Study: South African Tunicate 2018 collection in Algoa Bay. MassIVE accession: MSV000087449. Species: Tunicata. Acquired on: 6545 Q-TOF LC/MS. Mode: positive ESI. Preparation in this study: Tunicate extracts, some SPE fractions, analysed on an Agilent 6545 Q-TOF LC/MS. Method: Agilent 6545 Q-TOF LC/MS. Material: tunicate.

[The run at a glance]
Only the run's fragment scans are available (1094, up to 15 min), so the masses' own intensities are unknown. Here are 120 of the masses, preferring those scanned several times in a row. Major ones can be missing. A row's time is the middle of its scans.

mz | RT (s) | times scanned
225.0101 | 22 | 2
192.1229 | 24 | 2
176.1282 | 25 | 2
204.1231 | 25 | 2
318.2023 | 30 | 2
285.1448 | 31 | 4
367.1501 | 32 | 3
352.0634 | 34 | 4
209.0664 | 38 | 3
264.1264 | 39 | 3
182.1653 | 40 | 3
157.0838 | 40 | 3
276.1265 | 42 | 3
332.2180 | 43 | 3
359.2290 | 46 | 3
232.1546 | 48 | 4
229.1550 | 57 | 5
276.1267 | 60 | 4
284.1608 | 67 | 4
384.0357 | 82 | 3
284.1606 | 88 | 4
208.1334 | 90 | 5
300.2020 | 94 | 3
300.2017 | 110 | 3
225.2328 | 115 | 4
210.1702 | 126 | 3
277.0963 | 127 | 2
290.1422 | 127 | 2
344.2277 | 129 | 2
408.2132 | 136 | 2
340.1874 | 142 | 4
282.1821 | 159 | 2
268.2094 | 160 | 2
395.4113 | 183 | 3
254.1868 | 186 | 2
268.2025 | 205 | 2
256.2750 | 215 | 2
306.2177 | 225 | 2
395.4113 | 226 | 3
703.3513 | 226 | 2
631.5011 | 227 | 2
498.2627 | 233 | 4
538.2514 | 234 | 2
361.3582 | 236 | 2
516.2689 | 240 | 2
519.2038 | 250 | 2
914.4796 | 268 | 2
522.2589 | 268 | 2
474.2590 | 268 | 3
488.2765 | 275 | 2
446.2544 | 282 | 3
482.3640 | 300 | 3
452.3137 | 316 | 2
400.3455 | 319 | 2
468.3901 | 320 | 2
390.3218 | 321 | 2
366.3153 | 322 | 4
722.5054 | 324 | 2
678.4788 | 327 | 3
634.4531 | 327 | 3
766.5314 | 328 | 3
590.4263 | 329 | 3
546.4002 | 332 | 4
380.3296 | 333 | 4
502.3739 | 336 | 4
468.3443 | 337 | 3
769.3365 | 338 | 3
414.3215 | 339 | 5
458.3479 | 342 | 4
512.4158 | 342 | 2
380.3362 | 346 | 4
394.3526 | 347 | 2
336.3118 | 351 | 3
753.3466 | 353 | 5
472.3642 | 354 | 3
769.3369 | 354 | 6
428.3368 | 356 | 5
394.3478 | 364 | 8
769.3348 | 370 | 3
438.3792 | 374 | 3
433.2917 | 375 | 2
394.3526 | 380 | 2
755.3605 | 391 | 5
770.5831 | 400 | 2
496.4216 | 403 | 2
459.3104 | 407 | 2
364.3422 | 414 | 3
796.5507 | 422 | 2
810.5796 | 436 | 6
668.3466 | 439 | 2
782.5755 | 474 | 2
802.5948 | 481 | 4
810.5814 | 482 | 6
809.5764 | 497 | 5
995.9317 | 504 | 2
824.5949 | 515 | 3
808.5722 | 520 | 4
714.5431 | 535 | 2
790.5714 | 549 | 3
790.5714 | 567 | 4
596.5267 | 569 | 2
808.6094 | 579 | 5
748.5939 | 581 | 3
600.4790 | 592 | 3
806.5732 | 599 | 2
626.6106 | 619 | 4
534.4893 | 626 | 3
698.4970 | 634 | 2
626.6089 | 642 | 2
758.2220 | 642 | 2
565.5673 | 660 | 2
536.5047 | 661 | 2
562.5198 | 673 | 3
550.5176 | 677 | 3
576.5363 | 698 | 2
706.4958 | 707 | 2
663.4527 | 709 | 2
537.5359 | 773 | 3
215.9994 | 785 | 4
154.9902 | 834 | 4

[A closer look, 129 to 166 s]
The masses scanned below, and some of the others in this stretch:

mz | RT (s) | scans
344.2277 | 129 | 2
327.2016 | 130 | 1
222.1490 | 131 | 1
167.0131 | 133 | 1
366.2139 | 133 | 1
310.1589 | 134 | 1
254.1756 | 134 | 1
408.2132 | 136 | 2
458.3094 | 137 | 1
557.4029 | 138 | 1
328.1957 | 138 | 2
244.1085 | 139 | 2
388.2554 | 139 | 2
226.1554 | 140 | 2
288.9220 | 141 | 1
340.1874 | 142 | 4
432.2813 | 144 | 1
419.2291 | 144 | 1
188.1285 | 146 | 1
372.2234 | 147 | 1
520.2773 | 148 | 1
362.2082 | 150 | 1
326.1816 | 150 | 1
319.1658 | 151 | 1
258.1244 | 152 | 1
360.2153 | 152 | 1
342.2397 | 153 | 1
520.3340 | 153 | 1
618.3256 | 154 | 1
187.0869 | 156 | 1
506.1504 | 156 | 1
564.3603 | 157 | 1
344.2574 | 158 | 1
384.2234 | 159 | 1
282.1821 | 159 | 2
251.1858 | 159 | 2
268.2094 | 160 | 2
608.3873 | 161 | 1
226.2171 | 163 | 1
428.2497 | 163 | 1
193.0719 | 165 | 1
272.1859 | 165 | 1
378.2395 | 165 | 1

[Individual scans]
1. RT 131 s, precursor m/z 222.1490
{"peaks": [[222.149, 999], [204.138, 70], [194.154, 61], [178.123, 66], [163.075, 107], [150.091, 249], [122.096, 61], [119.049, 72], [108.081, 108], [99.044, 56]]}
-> The ion is C13H20NO2+.
Fragment ions: 222.149 = C13H20NO2+ (precursor) | 204.138 = C13H18NO+ (loss of H2O) | 194.154 = C12H20NO+ (loss of CO) | 178.123 = C11H16NO+ (loss of C2H4O) | 163.075 = C10H11O2+ (loss of C3H9N) | 150.091 = C9H12NO+ (loss of C4H8O) | 122.096 = C8H12N+ (loss of C5H8O2) | 119.049 = C8H7O+ (loss of C5H13NO) | 108.081 = C7H10N+ (loss of C6H10O2) | 99.044 = C5H7O2+ (loss of C8H13N)

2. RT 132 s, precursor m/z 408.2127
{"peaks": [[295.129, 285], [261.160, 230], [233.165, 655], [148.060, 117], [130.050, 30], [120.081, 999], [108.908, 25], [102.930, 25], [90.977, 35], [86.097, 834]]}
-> Likely formula C20H29N3O6 ([M+H]+, ion C20H30N3O6+). Likely class: Polypeptides.
Fragment ions: 295.129 = C14H19N2O5+ (loss of C6H11NO) | 261.160 = C15H21N2O2+ (loss of C5H9NO4) | 233.165 = C14H21N2O+ (loss of C6H9NO5) | 148.060 = C5H10NO4+ | 120.081 = C8H10N+ | 86.097 = C5H12N+
Structure candidates for C20H29N3O6 [M+H]+, most likely first: 28% Leu-Phe-Glu, CC(C)CC(N)C(=O)NC(Cc1ccccc1)C(=O)NC(CCC(=O)O)C(=O)O | 17% Ile-Phe-Glu, CCC(C)C(N)C(=O)NC(Cc1ccccc1)C(=O)NC(CCC(=O)O)C(=O)O | 55% none of these

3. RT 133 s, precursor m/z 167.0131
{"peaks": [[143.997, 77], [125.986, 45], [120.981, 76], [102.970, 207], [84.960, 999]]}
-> Reads as calcium adduct ion (CaC5H7N2O2+).

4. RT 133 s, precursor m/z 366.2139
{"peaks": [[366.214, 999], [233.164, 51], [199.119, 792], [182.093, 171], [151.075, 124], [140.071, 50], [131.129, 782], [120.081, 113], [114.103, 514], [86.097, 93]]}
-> Low-mass fragments fit 131.129 C5H15N4+, 120.081 C8H10N+, 86.097 C5H12N+. Tentative formulas, best first: C17H28N5O4+ 0.35. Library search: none.

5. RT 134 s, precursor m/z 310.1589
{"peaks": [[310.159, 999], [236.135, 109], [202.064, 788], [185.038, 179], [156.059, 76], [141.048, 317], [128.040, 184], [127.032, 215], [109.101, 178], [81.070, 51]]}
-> Low-mass fragments fit 109.101 C8H13+, 81.070 C6H9+. Tentative formulas, best first: C15H24N3O2S+ 0.38. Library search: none.

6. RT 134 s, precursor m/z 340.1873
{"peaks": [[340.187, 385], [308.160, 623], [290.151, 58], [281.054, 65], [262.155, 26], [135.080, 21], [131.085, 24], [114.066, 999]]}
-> Ion formula probably C16H26N3O5+.
Fragment ions: 340.187 = C16H26N3O5+ (precursor) | 308.160 = C15H22N3O4+ (loss of CH4O) | 290.151 = C15H20N3O3+ | 114.066 = C4H8N3O+

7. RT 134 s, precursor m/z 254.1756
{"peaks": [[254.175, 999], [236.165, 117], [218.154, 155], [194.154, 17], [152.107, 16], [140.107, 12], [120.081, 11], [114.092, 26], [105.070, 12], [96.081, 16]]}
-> Likely formula C14H23NO3 ([M+H]+, ion C14H24NO3+).
Fragment ions: 254.175 = C14H24NO3+ (precursor) | 236.165 = C14H22NO2+ (loss of H2O) | 218.154 = C14H20NO+ (loss of 2 H2O) | 194.154 = C12H20NO+ (loss of C2H4O2) | 152.107 = C9H14NO+ (loss of C5H10O2) | 140.107 = C8H14NO+ (loss of C6H10O2) | 120.081 = C8H10N+ (loss of C6H14O3) | 114.092 = C6H12NO+ (loss of C8H12O2) | 105.070 = C8H9+ (loss of C6H15NO3) | 96.081 = C6H10N+ (loss of C8H14O3)

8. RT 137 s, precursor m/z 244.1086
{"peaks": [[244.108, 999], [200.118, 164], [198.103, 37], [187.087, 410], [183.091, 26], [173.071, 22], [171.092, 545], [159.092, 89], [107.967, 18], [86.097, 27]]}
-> Likely formula C13H13N3O2 ([M+H]+, ion C13H14N3O2+).
Fragment ions: 244.108 = C13H14N3O2+ (precursor) | 200.118 = C12H14N3+ (loss of CO2) | 198.103 = C12H12N3+ (loss of CH2O2) | 187.087 = C11H11N2O+ (loss of C2H3NO) | 183.091 = C12H11N2+ (loss of CH3NO2) | 171.092 = C11H11N2+ (loss of C2H3NO2) | 159.092 = C10H11N2+ (loss of C3H3NO2)

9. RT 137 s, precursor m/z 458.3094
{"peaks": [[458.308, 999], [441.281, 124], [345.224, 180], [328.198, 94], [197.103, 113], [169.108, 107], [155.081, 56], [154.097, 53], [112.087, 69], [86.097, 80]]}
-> Likely formula C20H39N7O5 ([M+H]+, ion C20H40N7O5+). Likely class: Polypeptides.
Fragment ions: 458.308 = C20H40N7O5+ (precursor) | 441.281 = C20H37N6O5+ (loss of NH3) | 345.224 = C14H29N6O4+ (loss of C6H11NO) | 328.198 = C14H26N5O4+ (loss of C6H14N2O) | 197.103 = C8H13N4O2+ | 169.108 = C7H13N4O+ | 155.081 = C7H11N2O2+ | 154.097 = C7H12N3O+ | 112.087 = C5H10N3+ | 86.097 = C5H12N+
Structure candidates for C20H39N7O5 [M+H]+, most likely first: 22% CCC(C)C(N)C(=O)NCC(=O)NC(CCCN=C(N)N)C(=O)NC(CC(C)C)C(=O)O | 78% none of these

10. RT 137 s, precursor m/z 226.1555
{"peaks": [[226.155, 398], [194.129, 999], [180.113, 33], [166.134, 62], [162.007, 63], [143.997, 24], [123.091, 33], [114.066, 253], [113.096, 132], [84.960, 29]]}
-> Likely formula C11H19N3O2 ([M+H]+, ion C11H20N3O2+).
Fragment ions: 226.155 = C11H20N3O2+ (precursor) | 194.129 = C10H16N3O+ (loss of CH4O) | 166.134 = C9H16N3+ (loss of C2H4O2) | 114.066 = C4H8N3O+ (loss of C7H12O) | 113.096 = C7H13O+ (loss of C4H7N3O)

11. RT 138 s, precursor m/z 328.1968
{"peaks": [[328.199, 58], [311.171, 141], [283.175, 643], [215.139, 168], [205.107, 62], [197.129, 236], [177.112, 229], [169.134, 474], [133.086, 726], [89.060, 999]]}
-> Tentatively O=COCCOCCOCCOCCOCCOCCO (C13H26O8, [M+NH4]+).
Fragment ions: 328.199 = C13H30NO8+ (precursor) | 311.171 = C13H27O8+ (loss of NH3) | 283.175 = C12H27O7+ (loss of CH3NO) | 177.112 = C8H17O4+ (loss of C5H13NO4) | 133.086 = C6H13O3+ (loss of C7H17NO5) | 89.060 = C4H9O2+
Structure candidates for C13H26O8 [M+NH4]+, most likely first: 61% O=COCCOCCOCCOCCOCCOCCO | 39% none of these

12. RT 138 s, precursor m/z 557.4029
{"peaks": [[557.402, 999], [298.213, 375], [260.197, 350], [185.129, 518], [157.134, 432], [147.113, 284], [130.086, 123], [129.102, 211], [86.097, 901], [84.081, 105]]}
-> Likely formula C27H52N6O6 ([M+H]+, ion C27H53N6O6+).
Fragment ions: 557.402 = C27H53N6O6+ (precursor) | 298.213 = C15H28N3O3+ | 260.197 = C12H26N3O3+ | 185.129 = C9H17N2O2+ | 157.134 = C8H17N2O+ | 147.113 = C6H15N2O2+ | 130.086 = C6H12NO2+ | 129.102 = C6H13N2O+ | 86.097 = C5H12N+ | 84.081 = C5H10N+

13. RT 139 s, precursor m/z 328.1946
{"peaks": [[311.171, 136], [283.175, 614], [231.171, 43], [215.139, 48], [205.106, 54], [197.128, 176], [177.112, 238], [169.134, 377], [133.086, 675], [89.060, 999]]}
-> Likely O=COCCOCCOCCOCCOCCOCCO (C13H26O8, [M+NH4]+). Likely class: Carboxylic acids and derivatives.
Fragment ions: 311.171 = C13H27O8+ (loss of NH3) | 283.175 = C12H27O7+ (loss of CH3NO) | 177.112 = C8H17O4+ from *CCOCCOCCOCCO | 133.086 = C6H13O3+ from *CCOCCOCCO | 89.060 = C4H9O2+ from *CCOCCO
Structure candidates for C13H26O8 [M+NH4]+, most likely first: 72% O=COCCOCCOCCOCCOCCOCCO | 28% none of these

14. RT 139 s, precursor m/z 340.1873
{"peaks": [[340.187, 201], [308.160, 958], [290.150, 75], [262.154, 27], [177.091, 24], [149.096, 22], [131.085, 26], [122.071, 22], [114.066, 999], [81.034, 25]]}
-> Ion formula probably C16H26N3O5+.
Fragment ions: 340.187 = C16H26N3O5+ (precursor) | 308.160 = C15H22N3O4+ (loss of CH4O) | 290.150 = C15H20N3O3+ | 114.066 = C4H8N3O+

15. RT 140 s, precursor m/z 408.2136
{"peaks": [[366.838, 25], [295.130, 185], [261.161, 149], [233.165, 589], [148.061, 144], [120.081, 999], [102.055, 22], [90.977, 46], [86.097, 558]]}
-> Likely formula C20H29N3O6 ([M+H]+, ion C20H30N3O6+). Likely class: Polypeptides.
Fragment ions: 295.130 = C14H19N2O5+ (loss of C6H11NO) | 261.161 = C15H21N2O2+ (loss of C5H9NO4) | 233.165 = C14H21N2O+ (loss of C6H9NO5) | 148.061 = C5H10NO4+ | 120.081 = C8H10N+ | 86.097 = C5H12N+
Structure candidates for C20H29N3O6 [M+H]+, most likely first: 28% Leu-Phe-Glu, CC(C)CC(N)C(=O)NC(Cc1ccccc1)C(=O)NC(CCC(=O)O)C(=O)O | 17% Ile-Phe-Glu, CCC(C)C(N)C(=O)NC(Cc1ccccc1)C(=O)NC(CCC(=O)O)C(=O)O | 55% none of these

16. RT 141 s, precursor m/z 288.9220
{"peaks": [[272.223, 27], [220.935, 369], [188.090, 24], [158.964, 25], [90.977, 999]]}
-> Reads as inorganic or metal-containing ion. A better scan would help confirm this.

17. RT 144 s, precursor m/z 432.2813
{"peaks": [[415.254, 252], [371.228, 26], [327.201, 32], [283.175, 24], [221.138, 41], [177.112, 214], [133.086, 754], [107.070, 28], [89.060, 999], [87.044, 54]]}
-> Likely Nonaethylene glycol, OCCOCCOCCOCCOCCOCCOCCOCCOCCO (C18H38O10, [M+NH4]+). Likely class: Organooxygen compounds.
Fragment ions: 415.254 = C18H39O10+ (loss of NH3) | 221.138 = C10H21O5+ from *CCOCCOCCOCCOCCO | 177.112 = C8H17O4+ from *CCOCCOCCOCCO | 133.086 = C6H13O3+ from *CCOCCOCCO | 89.060 = C4H9O2+ from *CCOCCO | 87.044 = C4H7O2+
Structure candidates for C18H38O10 [M+NH4]+, most likely first: 88% Nonaethylene glycol, OCCOCCOCCOCCOCCOCCOCCOCCOCCO | 12% none of these

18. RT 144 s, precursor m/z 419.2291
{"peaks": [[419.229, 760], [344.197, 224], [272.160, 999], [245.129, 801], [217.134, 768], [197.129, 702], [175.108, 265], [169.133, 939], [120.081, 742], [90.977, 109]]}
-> Likely formula C21H30N4O5 ([M+H]+, ion C21H31N4O5+). Likely class: Polypeptides.
Fragment ions: 419.229 = C21H31N4O5+ (precursor) | 344.197 = C19H26N3O3+ (loss of C2H5NO2) | 272.160 = C12H22N3O4+ (loss of C9H9NO) | 245.129 = C14H17N2O2+ (loss of C7H14N2O3) | 217.134 = C13H17N2O+ | 197.129 = C10H17N2O2+ | 175.108 = C7H15N2O3+ | 169.133 = C9H17N2O+ | 120.081 = C8H10N+
Structure candidates for C21H30N4O5 [M+H]+, most likely first: 23% CC(C)C(NC(=O)C1CCCN1C(=O)C(N)Cc1ccccc1)C(=O)NCC(=O)O (in silico) | 77% none of these

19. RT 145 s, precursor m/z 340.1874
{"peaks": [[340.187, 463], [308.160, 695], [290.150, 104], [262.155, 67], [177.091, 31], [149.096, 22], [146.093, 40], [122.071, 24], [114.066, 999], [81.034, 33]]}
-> Ion formula probably C16H26N3O5+.
Fragment ions: 340.187 = C16H26N3O5+ (precursor) | 308.160 = C15H22N3O4+ (loss of CH4O) | 290.150 = C15H20N3O3+ | 262.155 = C14H20N3O2+ (loss of C2H6O3) | 146.093 = C5H12N3O2+ (loss of C11H14O3) | 114.066 = C4H8N3O+

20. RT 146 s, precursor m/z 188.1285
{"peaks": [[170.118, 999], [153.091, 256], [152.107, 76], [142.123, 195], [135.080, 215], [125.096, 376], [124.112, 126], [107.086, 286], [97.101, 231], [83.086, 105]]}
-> Tentatively 9-amino-9-oxononanoic acid, NC(=O)CCCCCCCC(=O)O (C9H17NO3, [M+H]+). Likely class: Fatty Acyls.
Fragment ions: 170.118 = C9H16NO2+ (loss of H2O) | 153.091 = C9H13O2+ (loss of H2O + NH3) | 152.107 = C9H14NO+ (loss of 2 H2O) | 142.123 = C8H16NO+ (loss of CH2O2) | 135.080 = C9H11O+ (loss of 2 H2O + NH3) | 125.096 = C8H13O+ (loss of CH5NO2) | 124.112 = C8H14N+ (loss of CH2O2 + H2O) | 107.086 = C8H11+ | 97.101 = C7H13+ (loss of C2H5NO3) | 83.086 = C6H11+ (loss of C3H7NO3)
Structure candidates for C9H17NO3 [M+H]+, most likely first: 53% 9-amino-9-oxononanoic acid, NC(=O)CCCCCCCC(=O)O | 7% 8-amino-7-oxononanoic acid, CC(N)C(=O)CCCCCC(=O)O | 5% 8-amino-2-methyl-8-oxooctanoic acid, CC(CCCCCC(N)=O)C(=O)O | 35% none of these

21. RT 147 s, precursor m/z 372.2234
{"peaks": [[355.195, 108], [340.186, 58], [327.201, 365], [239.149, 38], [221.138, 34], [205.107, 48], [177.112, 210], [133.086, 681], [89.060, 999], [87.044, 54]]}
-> Likely formula C15H30O9 ([M+NH4]+, ion C15H34NO9+). Likely class: Carboxylic acids and derivatives.
Fragment ions: 355.195 = C15H31O9+ (loss of NH3) | 327.201 = C14H31O8+ (loss of CH3NO) | 177.112 = C8H17O4+ (loss of C7H17NO5) | 133.086 = C6H13O3+ | 89.060 = C4H9O2+ | 87.044 = C4H7O2+
Structure candidates for C15H30O9 [M+NH4]+, most likely first: 22% O=COCCOCCOCCOCCOCCOCCOCCO (in silico) | 5% O=C(O)CCOCCOCCOCCOCCOCCOCCO | 73% none of these

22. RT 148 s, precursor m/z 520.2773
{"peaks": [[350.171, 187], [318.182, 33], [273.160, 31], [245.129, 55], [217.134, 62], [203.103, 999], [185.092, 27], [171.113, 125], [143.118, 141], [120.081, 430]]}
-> Likely formula C25H37N5O7 ([M+H]+, ion C25H38N5O7+). Likely class: Polypeptides.
Fragment ions: 350.171 = C17H24N3O5+ (loss of C8H14N2O2) | 245.129 = C14H17N2O2+ | 217.134 = C13H17N2O+ | 203.103 = C8H15N2O4+ | 171.113 = C8H15N2O2+ | 143.118 = C7H15N2O+ | 120.081 = C8H10N+

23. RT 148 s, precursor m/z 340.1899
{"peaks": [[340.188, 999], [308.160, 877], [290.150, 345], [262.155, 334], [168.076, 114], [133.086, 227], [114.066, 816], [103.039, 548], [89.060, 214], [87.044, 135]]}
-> Low-mass fragments fit 103.039 C4H7O3+, 89.060 C4H9O2+, 87.044 C4H7O2+. Possible markers: 89.060 (polyethylene glycol unit). No formula scored well. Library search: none.

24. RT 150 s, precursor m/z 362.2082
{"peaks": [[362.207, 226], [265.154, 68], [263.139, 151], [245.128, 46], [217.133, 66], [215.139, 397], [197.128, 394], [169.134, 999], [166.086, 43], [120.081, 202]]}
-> Likely formula C19H27N3O4 ([M+H]+, ion C19H28N3O4+).
Fragment ions: 362.207 = C19H28N3O4+ (precursor) | 265.154 = C14H21N2O3+ (loss of C5H7NO) | 263.139 = C14H19N2O3+ (loss of C5H9NO) | 245.128 = C14H17N2O2+ (loss of C5H11NO2) | 217.133 = C13H17N2O+ (loss of C6H11NO3) | 215.139 = C10H19N2O3+ (loss of C9H9NO) | 197.128 = C10H17N2O2+ (loss of C9H11NO2) | 169.134 = C9H17N2O+ (loss of C10H11NO3) | 166.086 = C9H12NO2+ (loss of C10H16N2O2) | 120.081 = C8H10N+
Structure candidates for C19H27N3O4 [M+H]+, most likely first: 49% Val-Pro-Phe, CC(C)C(N)C(=O)N1CCCC1C(=O)NC(Cc1ccccc1)C(=O)O | 4% Val-Phe-Pro, CC(C)C(N)C(=O)NC(Cc1ccccc1)C(=O)N1CCCC1C(=O)O | 4% Phe-Pro-Val, CC(C)C(NC(=O)C1CCCN1C(=O)C(N)Cc1ccccc1)C(=O)O | 43% none of these

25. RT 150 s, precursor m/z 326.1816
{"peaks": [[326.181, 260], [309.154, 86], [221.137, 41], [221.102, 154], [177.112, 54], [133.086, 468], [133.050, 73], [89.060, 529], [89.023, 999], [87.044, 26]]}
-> Likely 1,3,6,9,12,15,18-heptaoxacycloicosan-2-one, O=C1OCCOCCOCCOCCOCCOCCO1 (C13H24O8, [M+NH4]+).
Fragment ions: 326.181 = C13H28NO8+ (precursor) | 309.154 = C13H25O8+ (loss of NH3) | 221.102 = C9H17O6+ (loss of C4H11NO2) | 177.112 = C8H17O4+ (loss of C5H11NO4) | 133.086 = C6H13O3+ (loss of C7H15NO5) | 133.050 = C5H9O4+ (loss of C8H19NO4) | 89.060 = C4H9O2+ | 89.023 = C3H5O3+
Structure candidates for C13H24O8 [M+NH4]+, most likely first: 73% 1,3,6,9,12,15,18-heptaoxacycloicosan-2-one, O=C1OCCOCCOCCOCCOCCOCCO1 | 27% none of these

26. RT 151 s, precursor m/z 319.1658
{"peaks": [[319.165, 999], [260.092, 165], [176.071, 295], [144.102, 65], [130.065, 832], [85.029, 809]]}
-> Tentatively C[N+](C)(C)CC(CC(=O)[O-])OC(=O)Cc1c[nH]c2ccccc12 (C17H22N2O4, [M+H]+). Likely class: Indoles and derivatives.
Fragment ions: 319.165 = C17H23N2O4+ (precursor) | 260.092 = C14H14NO4+ (loss of C3H9N) | 176.071 = C10H10NO2+ (loss of C7H13NO2) | 144.102 = C7H14NO2+ (loss of C10H9NO2) | 130.065 = C9H8N+ (loss of C8H15NO4) | 85.029 = C4H5O2+
Structure candidates for C17H22N2O4 [M+H]+, most likely first: 63% C[N+](C)(C)CC(CC(=O)[O-])OC(=O)Cc1c[nH]c2ccccc12 | 37% none of these

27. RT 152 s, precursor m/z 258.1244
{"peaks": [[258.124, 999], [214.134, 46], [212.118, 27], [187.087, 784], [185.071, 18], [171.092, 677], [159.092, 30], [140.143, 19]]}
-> Likely formula C14H15N3O2 ([M+H]+, ion C14H16N3O2+).
Fragment ions: 258.124 = C14H16N3O2+ (precursor) | 214.134 = C13H16N3+ (loss of CO2) | 187.087 = C11H11N2O+ (loss of C3H5NO) | 171.092 = C11H11N2+ (loss of C3H5NO2)
Structure candidates for C14H15N3O2 [M+H]+, most likely first: 9% O=C1NCCc2c1cc(-c1ccncc1)n2CCO | 4% CC(=O)N1CC=C(n2c(=O)[nH]c3ccccc32)CC1 | 87% none of these

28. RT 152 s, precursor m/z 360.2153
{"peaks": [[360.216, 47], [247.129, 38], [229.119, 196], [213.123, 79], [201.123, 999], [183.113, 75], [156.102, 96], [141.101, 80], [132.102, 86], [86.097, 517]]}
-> Likely formula C16H29N3O6 ([M+H]+, ion C16H30N3O6+).
Fragment ions: 360.216 = C16H30N3O6+ (precursor) | 229.119 = C10H17N2O4+ (loss of C6H13NO2) | 213.123 = C10H17N2O3+ (loss of C6H13NO3) | 201.123 = C9H17N2O3+ (loss of C7H13NO3) | 183.113 = C9H15N2O2+ (loss of C7H15NO4) | 156.102 = C8H14NO2+ | 141.101 = C7H13N2O+ | 132.102 = C6H14NO2+ | 86.097 = C5H12N+
Structure candidates for C16H29N3O6 [M+H]+, most likely first: 13% Ile-Asp-Ile, CCC(C)C(N)C(=O)NC(CC(=O)O)C(=O)NC(C(=O)O)C(C)CC | 8% Leu-Asp-Ile, CCC(C)C(NC(=O)C(CC(=O)O)NC(=O)C(N)CC(C)C)C(=O)O | 6% Ile-Asp-Leu, CCC(C)C(N)C(=O)NC(CC(=O)O)C(=O)NC(CC(C)C)C(=O)O | 6% Leu-Asp-Leu, CC(C)CC(N)C(=O)NC(CC(=O)O)C(=O)NC(CC(C)C)C(=O)O | 67% none of these

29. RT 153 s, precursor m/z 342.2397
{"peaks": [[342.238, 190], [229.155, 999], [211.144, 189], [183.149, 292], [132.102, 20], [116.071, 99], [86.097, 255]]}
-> [M+H]+ of diprotin A (C17H31N3O4); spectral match. CCC(C)C(N)C(=O)N1CCCC1C(=O)NC(C(=O)O)C(C)CC Regioisomers cannot be ruled out by MS2. Class: Carboxylic acids and derivatives.
Fragment ions: 342.238 = C17H32N3O4+ (precursor) | 229.155 = C11H21N2O3+ (loss of C6H11NO) | 211.144 = C11H19N2O2+ (loss of C6H13NO2) | 183.149 = C10H19N2O+ (loss of C7H13NO3) | 132.102 = C6H14NO2+ | 86.097 = C5H12N+

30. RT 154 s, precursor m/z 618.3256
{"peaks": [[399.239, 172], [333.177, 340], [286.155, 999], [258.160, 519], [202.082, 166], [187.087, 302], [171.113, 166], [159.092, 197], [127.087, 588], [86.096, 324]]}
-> Likely formula C29H43N7O8 ([M+H]+, ion C29H44N7O8+). Likely class: Polypeptides.
Fragment ions: 333.177 = C13H25N4O6+ | 286.155 = C16H20N3O2+ | 258.160 = C15H20N3O+ | 202.082 = C7H12N3O4+ | 187.087 = C11H11N2O+ | 171.113 = C8H15N2O2+ | 159.092 = C10H11N2+ | 127.087 = C6H11N2O+ | 86.096 = C5H12N+

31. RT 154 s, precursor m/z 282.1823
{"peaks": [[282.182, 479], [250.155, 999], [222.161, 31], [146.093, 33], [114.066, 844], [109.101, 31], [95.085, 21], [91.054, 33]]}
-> Ion formula probably C14H24N3O3+.
Fragment ions: 282.182 = C14H24N3O3+ (precursor) | 250.155 = C13H20N3O2+ (loss of CH4O) | 114.066 = C4H8N3O+ (loss of C10H16O2)

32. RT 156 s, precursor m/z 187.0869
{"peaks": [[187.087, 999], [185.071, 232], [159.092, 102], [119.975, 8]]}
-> Likely formula C11H10N2O ([M+H]+, ion C11H11N2O+).

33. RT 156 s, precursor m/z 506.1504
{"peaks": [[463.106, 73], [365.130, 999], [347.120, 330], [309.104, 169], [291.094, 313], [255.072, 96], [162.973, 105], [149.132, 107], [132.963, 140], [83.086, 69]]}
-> Mass differences fit C2H8NO4P to 365.130. Low-mass fragments fit 149.132 C11H17+, 83.086 C6H11+. No formula scored well. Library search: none.

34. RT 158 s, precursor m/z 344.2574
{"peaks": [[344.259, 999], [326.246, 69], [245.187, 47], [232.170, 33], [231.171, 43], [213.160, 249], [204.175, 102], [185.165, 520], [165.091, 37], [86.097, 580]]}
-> Ion formula probably C22H34NO2+.

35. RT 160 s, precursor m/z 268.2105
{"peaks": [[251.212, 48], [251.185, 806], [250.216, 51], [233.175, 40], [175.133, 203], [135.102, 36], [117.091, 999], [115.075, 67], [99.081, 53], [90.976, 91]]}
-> Likely formula C12H26O5 ([M+NH4]+, ion C12H30NO5+). Likely class: Organooxygen compounds.
Fragment ions: 251.185 = C12H27O5+ (loss of NH3) | 233.175 = C12H25O4+ (loss of H2O + NH3) | 175.133 = C9H19O3+ | 117.091 = C6H13O2+ | 115.075 = C6H11O2+ | 99.081 = C6H11O+
Structure candidates for C12H26O5 [M+NH4]+, most likely first: 22% 3-[3-[3-(3-hydroxypropoxy)propoxy]propoxy]propan-1-ol, OCCCOCCCOCCCOCCCO | 10% CC(O)COCC(C)OC(C)COCC(C)O | 3% CC(O)COC(C)COCC(C)OCC(C)O | 65% none of these

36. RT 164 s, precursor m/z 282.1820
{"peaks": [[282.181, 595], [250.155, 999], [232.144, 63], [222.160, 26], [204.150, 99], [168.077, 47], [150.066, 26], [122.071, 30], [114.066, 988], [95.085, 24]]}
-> Likely formula C14H23N3O3 ([M+H]+, ion C14H24N3O3+).
Fragment ions: 282.181 = C14H24N3O3+ (precursor) | 250.155 = C13H20N3O2+ (loss of CH4O) | 232.144 = C13H18N3O+ | 204.150 = C12H18N3+ (loss of C2H6O3) | 168.077 = C7H10N3O2+ (loss of C7H14O) | 114.066 = C4H8N3O+ (loss of C10H16O2)

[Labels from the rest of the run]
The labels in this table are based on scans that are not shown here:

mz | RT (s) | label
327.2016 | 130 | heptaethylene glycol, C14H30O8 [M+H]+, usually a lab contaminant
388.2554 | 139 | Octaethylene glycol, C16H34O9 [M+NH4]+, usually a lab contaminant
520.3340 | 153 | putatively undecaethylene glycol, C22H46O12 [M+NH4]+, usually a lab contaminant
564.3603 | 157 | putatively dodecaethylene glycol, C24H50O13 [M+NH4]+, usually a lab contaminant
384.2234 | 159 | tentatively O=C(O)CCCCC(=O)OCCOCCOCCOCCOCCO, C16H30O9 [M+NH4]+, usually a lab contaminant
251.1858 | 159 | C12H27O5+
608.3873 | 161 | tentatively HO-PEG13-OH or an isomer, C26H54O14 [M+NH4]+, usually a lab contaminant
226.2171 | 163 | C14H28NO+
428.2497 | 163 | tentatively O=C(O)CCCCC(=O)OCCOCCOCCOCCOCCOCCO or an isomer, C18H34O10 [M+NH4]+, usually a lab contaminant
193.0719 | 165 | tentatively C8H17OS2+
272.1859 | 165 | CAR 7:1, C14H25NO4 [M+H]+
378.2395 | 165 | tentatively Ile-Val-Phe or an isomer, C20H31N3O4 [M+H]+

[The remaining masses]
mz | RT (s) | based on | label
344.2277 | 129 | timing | probably [M+NH4]+ of the molecule that gives 327.2016 (heptaethylene glycol), usually a lab contaminant
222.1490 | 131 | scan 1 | C13H20NO2+
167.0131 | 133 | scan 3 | probably a calcium adduct ion
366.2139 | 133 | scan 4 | unknown
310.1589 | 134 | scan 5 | unknown
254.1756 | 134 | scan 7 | probably C14H23NO3 [M+H]+
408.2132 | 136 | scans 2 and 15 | probably C20H29N3O6 [M+H]+
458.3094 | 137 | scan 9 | probably C20H39N7O5 [M+H]+
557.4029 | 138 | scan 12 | probably C27H52N6O6 [M+H]+
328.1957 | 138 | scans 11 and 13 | likely O=COCCOCCOCCOCCOCCOCCO, C13H26O8 [M+NH4]+, usually a lab contaminant
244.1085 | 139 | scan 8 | probably C13H13N3O2 [M+H]+
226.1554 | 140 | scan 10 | probably C11H19N3O2 [M+H]+
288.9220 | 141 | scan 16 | probably an inorganic or metal-containing ion
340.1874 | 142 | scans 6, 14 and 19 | tentatively C16H26N3O5+
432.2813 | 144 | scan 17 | likely Nonaethylene glycol, C18H38O10 [M+NH4]+, usually a lab contaminant
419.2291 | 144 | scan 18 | probably C21H30N4O5 [M+H]+
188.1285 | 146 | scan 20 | tentatively 9-amino-9-oxononanoic acid, C9H17NO3 [M+H]+
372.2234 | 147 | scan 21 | probably C15H30O9 [M+NH4]+
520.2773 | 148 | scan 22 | probably C25H37N5O7 [M+H]+
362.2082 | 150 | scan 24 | probably C19H27N3O4 [M+H]+
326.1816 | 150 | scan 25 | likely 1,3,6,9,12,15,18-heptaoxacycloicosan-2-one, C13H24O8 [M+NH4]+, usually a lab contaminant
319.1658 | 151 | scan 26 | tentatively C[N+](C)(C)CC(CC(=O)[O-])OC(=O)Cc1c[nH]c2ccccc12, C17H22N2O4 [M+H]+
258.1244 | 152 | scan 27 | probably C14H15N3O2 [M+H]+
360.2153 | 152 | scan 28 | probably C16H29N3O6 [M+H]+
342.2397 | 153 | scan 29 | putatively diprotin A or an isomer, C17H31N3O4 [M+H]+
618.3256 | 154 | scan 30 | probably C29H43N7O8 [M+H]+
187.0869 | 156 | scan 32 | probably C11H10N2O [M+H]+
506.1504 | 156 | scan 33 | unknown
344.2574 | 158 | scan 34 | tentatively C22H34NO2+
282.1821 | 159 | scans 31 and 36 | probably C14H23N3O3 [M+H]+
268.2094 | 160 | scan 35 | probably C12H26O5 [M+NH4]+

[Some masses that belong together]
- At 130 s, 2 masses probably come from one molecule, heptaethylene glycol (C14H30O8), usually a lab contaminant: 327.2016 [M+H]+ and 344.2277 [M+NH4]+.